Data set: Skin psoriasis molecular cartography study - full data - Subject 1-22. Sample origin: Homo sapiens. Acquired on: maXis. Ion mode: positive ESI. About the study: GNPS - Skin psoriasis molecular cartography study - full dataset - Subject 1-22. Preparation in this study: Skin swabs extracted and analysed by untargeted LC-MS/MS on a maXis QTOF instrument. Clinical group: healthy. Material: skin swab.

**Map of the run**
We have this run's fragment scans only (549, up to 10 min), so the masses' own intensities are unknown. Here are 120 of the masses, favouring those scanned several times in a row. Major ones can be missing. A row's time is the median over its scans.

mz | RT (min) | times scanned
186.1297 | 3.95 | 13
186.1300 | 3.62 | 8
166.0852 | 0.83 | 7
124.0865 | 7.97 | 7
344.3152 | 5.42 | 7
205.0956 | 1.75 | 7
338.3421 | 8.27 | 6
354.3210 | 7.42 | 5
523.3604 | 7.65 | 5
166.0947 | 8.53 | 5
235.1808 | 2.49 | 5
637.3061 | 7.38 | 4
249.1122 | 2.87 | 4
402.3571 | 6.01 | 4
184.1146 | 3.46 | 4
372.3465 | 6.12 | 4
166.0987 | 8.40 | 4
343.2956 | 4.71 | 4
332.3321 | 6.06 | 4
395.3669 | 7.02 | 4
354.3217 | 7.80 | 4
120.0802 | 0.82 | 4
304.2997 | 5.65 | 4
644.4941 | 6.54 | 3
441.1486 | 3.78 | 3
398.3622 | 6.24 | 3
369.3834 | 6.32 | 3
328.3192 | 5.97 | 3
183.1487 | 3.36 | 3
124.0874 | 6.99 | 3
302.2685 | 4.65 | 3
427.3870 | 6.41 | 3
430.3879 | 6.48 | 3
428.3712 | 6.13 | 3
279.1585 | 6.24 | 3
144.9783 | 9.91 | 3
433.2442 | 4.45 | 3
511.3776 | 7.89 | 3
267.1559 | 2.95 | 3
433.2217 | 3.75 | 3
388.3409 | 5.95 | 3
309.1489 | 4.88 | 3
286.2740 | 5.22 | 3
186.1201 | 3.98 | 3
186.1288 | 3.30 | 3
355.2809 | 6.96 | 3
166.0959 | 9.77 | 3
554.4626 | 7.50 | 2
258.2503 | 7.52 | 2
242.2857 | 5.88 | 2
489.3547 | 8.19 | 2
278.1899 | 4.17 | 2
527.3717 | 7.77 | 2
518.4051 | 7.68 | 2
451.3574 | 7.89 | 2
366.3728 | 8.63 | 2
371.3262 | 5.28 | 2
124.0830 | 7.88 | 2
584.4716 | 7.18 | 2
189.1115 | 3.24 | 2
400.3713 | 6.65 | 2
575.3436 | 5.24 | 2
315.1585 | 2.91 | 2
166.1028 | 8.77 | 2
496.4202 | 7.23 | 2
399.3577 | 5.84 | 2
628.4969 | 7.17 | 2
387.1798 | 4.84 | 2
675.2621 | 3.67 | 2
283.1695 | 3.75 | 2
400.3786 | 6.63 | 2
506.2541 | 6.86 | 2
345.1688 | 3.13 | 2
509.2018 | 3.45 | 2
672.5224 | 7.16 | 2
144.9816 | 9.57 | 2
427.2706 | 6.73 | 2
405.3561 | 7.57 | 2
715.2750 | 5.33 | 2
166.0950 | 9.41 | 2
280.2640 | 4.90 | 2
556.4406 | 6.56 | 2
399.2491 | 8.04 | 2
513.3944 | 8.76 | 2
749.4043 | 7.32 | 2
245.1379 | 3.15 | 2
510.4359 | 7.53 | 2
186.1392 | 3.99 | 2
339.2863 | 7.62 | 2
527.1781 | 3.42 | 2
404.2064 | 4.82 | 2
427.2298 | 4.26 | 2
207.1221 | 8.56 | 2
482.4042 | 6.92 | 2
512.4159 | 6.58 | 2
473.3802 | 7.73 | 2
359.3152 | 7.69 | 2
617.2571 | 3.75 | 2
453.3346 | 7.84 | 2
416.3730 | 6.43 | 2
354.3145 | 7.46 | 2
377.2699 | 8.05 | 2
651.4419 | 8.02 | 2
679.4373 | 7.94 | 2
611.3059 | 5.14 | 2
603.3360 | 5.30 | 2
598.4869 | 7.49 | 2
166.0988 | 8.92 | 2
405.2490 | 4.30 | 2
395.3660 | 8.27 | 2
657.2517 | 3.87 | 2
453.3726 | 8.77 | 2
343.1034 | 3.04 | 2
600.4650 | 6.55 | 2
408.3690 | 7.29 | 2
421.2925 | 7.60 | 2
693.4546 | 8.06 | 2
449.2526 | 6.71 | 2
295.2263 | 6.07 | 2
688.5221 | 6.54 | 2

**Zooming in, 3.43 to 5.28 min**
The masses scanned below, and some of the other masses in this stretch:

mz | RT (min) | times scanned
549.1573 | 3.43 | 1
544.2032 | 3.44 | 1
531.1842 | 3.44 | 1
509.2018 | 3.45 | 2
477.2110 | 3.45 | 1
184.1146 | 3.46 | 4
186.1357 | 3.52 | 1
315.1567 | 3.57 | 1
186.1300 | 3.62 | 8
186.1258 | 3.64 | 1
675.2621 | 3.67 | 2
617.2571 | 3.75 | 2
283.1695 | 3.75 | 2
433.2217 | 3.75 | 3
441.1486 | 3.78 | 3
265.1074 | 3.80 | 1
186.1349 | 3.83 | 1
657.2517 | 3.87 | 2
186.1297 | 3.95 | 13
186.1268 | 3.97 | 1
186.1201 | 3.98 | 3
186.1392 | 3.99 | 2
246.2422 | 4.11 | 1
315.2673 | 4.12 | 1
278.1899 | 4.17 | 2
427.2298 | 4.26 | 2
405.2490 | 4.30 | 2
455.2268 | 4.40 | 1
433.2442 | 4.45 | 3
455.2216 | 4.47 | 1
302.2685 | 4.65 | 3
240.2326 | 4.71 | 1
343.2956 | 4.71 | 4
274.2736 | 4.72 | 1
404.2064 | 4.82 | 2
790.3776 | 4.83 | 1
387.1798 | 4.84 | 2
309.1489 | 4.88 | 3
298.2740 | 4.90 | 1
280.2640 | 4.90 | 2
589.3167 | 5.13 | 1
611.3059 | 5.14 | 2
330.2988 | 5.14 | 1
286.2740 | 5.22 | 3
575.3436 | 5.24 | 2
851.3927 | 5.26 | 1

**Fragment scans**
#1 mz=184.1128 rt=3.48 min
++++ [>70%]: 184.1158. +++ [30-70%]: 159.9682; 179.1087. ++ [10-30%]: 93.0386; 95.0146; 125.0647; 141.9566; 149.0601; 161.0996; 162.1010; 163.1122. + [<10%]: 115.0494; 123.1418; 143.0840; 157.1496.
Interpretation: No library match. No confident formula.

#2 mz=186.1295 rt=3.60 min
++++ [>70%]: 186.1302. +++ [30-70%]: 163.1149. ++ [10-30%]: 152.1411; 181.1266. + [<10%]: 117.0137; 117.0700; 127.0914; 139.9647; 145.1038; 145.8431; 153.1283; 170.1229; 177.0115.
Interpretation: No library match. No confident formula. Mass differences fit H2S to 152.1411. Fragments with one fitting formula: 117.0700 C9H9+.

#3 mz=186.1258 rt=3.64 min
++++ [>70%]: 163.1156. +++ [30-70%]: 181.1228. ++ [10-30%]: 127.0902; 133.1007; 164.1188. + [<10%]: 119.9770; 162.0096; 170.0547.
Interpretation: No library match. No confident formula. Fragments with one fitting formula: 133.1007 C10H13+.

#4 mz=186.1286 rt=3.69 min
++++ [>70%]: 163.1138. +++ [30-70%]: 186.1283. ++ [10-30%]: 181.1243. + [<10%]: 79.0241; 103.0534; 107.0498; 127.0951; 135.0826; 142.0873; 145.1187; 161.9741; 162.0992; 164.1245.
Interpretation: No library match. No confident formula.

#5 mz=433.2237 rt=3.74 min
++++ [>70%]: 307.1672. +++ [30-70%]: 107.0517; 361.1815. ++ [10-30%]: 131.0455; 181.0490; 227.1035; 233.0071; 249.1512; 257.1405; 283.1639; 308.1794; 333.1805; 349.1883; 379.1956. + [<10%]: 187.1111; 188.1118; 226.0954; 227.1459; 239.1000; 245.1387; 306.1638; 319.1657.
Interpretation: Ion formula probably C24H33O7+. This scan alone may not settle the call.

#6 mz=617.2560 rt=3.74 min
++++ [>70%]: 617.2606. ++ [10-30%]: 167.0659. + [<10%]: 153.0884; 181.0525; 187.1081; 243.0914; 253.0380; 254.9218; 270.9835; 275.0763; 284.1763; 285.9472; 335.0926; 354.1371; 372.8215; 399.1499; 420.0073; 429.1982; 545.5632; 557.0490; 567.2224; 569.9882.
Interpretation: Ion formula probably C30H42NaO12+. This scan alone may not settle the call.

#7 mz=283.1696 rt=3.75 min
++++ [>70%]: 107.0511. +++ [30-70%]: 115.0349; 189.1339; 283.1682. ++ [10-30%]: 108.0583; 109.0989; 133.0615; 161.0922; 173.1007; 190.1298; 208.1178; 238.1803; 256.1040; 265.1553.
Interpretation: Ion formula probably C19H23O2+. Much of the strong signal is not assigned to this ion.

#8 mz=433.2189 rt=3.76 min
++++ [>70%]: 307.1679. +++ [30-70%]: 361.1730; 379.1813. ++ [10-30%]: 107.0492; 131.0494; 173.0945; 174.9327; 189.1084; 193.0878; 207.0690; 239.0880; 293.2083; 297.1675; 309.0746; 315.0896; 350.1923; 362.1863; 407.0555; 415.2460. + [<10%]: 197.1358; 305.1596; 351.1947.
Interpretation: Ion formula probably C24H33O7+. This scan alone may not settle the call.

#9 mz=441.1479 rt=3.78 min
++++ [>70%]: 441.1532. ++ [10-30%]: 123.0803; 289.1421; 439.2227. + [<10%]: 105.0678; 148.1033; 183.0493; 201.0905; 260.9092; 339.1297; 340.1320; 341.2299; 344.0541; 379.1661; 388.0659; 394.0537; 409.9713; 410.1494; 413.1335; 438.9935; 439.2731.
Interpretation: Ion formula probably C22H26NaO8+. This scan alone may not settle the call.

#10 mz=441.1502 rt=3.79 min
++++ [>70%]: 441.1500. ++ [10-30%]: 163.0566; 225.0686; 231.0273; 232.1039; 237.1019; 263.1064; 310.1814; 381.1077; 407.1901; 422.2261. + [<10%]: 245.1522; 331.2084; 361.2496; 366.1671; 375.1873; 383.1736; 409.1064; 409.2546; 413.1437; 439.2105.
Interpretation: Ion formula probably C22H26NaO8+. This scan alone may not settle the call.

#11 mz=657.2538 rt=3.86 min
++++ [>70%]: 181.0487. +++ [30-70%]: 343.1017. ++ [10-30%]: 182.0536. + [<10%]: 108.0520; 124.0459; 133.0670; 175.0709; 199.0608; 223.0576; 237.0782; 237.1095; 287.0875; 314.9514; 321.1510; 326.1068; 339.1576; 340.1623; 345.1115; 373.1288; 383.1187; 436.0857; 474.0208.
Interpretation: Ion formula probably C34H41O13+. This scan alone may not settle the call.
Assigned peaks:
  181.0487: C9H9O4+
  199.0608: C9H11O5+
  339.1576: C21H23O4+
  343.1017: C15H19O9+
  345.1115: C22H17O4+
  373.1288: C20H21O7+

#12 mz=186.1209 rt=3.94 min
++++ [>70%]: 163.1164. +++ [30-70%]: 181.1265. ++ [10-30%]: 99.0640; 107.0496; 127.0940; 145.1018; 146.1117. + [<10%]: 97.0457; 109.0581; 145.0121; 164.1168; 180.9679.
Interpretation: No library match. No confident formula.

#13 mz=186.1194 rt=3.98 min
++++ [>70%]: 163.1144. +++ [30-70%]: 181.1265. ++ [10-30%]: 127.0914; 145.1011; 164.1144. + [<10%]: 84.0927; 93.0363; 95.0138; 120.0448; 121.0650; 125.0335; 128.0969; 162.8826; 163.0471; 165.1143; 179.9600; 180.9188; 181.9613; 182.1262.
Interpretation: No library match. No confident formula.

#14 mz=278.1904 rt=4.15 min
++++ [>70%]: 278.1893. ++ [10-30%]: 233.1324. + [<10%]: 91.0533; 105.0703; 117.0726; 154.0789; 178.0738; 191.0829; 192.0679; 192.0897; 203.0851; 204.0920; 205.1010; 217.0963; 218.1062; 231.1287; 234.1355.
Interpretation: Ion formula C20H24N+; adduct and structure open. This scan alone may not settle the call.
Assigned peaks:
  91.0533: C7H7+
  105.0703: C8H9+
  205.1010: C16H13+
  233.1324: C18H17+
  278.1893: C20H24N+ precursor

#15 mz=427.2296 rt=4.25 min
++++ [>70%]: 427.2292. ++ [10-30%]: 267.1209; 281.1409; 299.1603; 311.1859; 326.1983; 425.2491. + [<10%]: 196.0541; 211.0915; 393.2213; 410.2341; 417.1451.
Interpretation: Ion formula C20H36NaO8+; adduct and structure open. Another ion of the same compound would help confirm this.

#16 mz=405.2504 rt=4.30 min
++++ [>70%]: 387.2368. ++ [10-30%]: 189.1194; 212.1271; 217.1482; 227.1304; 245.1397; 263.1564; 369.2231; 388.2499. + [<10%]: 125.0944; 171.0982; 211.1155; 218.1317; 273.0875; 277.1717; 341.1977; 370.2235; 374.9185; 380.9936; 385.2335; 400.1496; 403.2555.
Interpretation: Ion formula probably C20H37O8+.
Assigned peaks:
  245.1397: C12H21O5+
  341.1977: C18H29O6+
  387.2368: C20H35O7+

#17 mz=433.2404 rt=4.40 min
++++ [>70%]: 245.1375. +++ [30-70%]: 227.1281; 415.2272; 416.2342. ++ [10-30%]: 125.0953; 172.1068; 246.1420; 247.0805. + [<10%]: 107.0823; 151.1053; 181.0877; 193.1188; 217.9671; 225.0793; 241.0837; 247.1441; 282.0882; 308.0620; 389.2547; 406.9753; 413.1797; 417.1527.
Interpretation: Ion formula probably C21H37O9+.
Assigned peaks:
  125.0953: C8H13O+
  227.1281: C12H19O4+
  245.1375: C12H21O5+
  247.0805: C10H15O7+
  389.2547: C20H37O7+

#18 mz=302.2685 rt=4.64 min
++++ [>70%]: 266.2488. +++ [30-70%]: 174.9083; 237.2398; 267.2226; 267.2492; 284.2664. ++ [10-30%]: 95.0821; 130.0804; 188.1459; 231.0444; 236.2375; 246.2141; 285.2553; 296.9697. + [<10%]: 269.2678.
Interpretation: Ion formula C17H36NO3+; adduct and structure open. Much of the strong signal is not assigned to this ion.

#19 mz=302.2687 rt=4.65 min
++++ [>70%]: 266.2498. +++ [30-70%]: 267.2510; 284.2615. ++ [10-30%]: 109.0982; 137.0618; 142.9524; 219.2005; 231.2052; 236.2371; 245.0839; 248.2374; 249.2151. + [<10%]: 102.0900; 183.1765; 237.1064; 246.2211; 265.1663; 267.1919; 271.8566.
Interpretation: Ion formula C17H36NO3+; adduct and structure open. This scan alone may not settle the call.

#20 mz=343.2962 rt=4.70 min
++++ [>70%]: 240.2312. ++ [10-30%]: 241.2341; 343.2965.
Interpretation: Ion formula C19H39N2O3+; adduct and structure open. Class: Carboxylic acids and derivatives. This scan alone may not settle the call.
Assigned peaks:
  240.2312: C15H30NO+
  343.2965: C19H39N2O3+ precursor

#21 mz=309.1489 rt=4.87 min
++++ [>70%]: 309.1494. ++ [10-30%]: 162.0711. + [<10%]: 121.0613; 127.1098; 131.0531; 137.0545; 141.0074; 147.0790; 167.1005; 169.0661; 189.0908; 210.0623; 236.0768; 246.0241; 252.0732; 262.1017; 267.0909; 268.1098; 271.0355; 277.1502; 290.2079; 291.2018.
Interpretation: Ion formula probably C20H21O3+.

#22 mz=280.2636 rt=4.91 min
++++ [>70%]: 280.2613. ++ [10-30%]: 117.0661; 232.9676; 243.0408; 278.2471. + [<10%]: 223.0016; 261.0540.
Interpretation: Ion formula C18H34NO+; adduct and structure open.

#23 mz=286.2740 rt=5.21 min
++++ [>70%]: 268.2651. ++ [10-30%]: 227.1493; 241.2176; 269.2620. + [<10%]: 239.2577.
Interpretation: C17H36NO2+; most likely C17H35NO2 as [M+H]+. No structure assigned. This scan alone may not settle the call.
Assigned peaks:
  241.2176: C15H29O2+
  268.2651: C17H34NO+

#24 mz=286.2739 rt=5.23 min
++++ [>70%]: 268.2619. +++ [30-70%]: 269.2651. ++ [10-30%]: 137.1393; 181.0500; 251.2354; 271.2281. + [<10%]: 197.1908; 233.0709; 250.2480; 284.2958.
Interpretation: Ion formula C17H36NO2+; adduct and structure open. This scan alone may not settle the call.
Ranked candidates for C17H35NO2 [M+H]+:
  3-hydroxy-N-methylhexadecanamide, CCCCCCCCCCCCCC(O)CC(=O)NC (0.10)
  none of these (0.90)
Assigned peaks:
  251.2354: C17H31O+
  268.2619: C17H34NO+

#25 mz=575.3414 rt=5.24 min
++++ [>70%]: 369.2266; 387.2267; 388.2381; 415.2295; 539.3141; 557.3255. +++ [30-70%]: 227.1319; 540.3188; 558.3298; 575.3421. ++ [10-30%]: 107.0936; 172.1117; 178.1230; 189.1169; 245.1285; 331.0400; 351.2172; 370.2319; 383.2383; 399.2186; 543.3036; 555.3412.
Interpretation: Ion formula C29H51O11+; adduct and structure open. This scan alone may not settle the call. Much of the strong signal is not assigned to this ion.

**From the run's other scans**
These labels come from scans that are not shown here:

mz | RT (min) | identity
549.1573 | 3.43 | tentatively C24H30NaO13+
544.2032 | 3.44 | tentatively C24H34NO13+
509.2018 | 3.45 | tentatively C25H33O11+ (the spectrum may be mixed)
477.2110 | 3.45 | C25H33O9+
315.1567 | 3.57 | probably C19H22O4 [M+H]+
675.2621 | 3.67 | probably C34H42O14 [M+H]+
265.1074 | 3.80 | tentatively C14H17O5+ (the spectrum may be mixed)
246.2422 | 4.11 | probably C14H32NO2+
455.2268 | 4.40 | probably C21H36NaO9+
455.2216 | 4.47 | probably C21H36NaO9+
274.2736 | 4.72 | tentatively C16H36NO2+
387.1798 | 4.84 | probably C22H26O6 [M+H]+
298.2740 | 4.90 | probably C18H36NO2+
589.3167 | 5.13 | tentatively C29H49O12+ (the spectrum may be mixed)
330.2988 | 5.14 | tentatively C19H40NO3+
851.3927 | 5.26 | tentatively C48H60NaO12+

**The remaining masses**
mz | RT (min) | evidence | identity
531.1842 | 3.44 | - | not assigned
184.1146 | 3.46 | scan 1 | not assigned
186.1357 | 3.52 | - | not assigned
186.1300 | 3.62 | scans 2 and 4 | not assigned
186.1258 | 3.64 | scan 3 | not assigned
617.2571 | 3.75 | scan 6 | tentatively C30H42NaO12+
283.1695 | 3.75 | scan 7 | tentatively C19H23O2+ (the spectrum may be mixed)
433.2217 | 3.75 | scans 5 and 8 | tentatively C24H33O7+
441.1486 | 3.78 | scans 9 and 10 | tentatively C22H26NaO8+
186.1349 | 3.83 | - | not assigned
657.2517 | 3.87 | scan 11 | tentatively C34H41O13+
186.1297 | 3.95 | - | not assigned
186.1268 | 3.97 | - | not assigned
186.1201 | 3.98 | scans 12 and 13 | not assigned
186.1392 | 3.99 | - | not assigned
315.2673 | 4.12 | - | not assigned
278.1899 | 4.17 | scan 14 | probably C20H24N+
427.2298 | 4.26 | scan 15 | probably C20H36NaO8+
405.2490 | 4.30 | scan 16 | tentatively C20H37O8+
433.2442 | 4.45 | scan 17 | tentatively C21H37O9+
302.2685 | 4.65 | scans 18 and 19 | probably C17H36NO3+ (the spectrum may be mixed)
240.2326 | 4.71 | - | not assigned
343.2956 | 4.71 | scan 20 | probably C19H39N2O3+
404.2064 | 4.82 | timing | probably [M+NH4]+ of the molecule that gives 387.1798 (C22H26O6)
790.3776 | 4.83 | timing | probably [2M+NH4]+ of the molecule that gives 387.1798 (C22H26O6)
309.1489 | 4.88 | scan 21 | tentatively C20H21O3+
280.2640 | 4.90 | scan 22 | probably C18H34NO+
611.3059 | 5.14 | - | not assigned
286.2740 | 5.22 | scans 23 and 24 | probably C17H35NO2 [M+H]+
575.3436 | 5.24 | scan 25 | probably C29H51O11+ (the spectrum may be mixed)

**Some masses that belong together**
- At 4.84 min, 3 masses probably come from one molecule, C22H26O6: 387.1798 [M+H]+, 404.2064 [M+NH4]+ and 790.3776 [2M+NH4]+.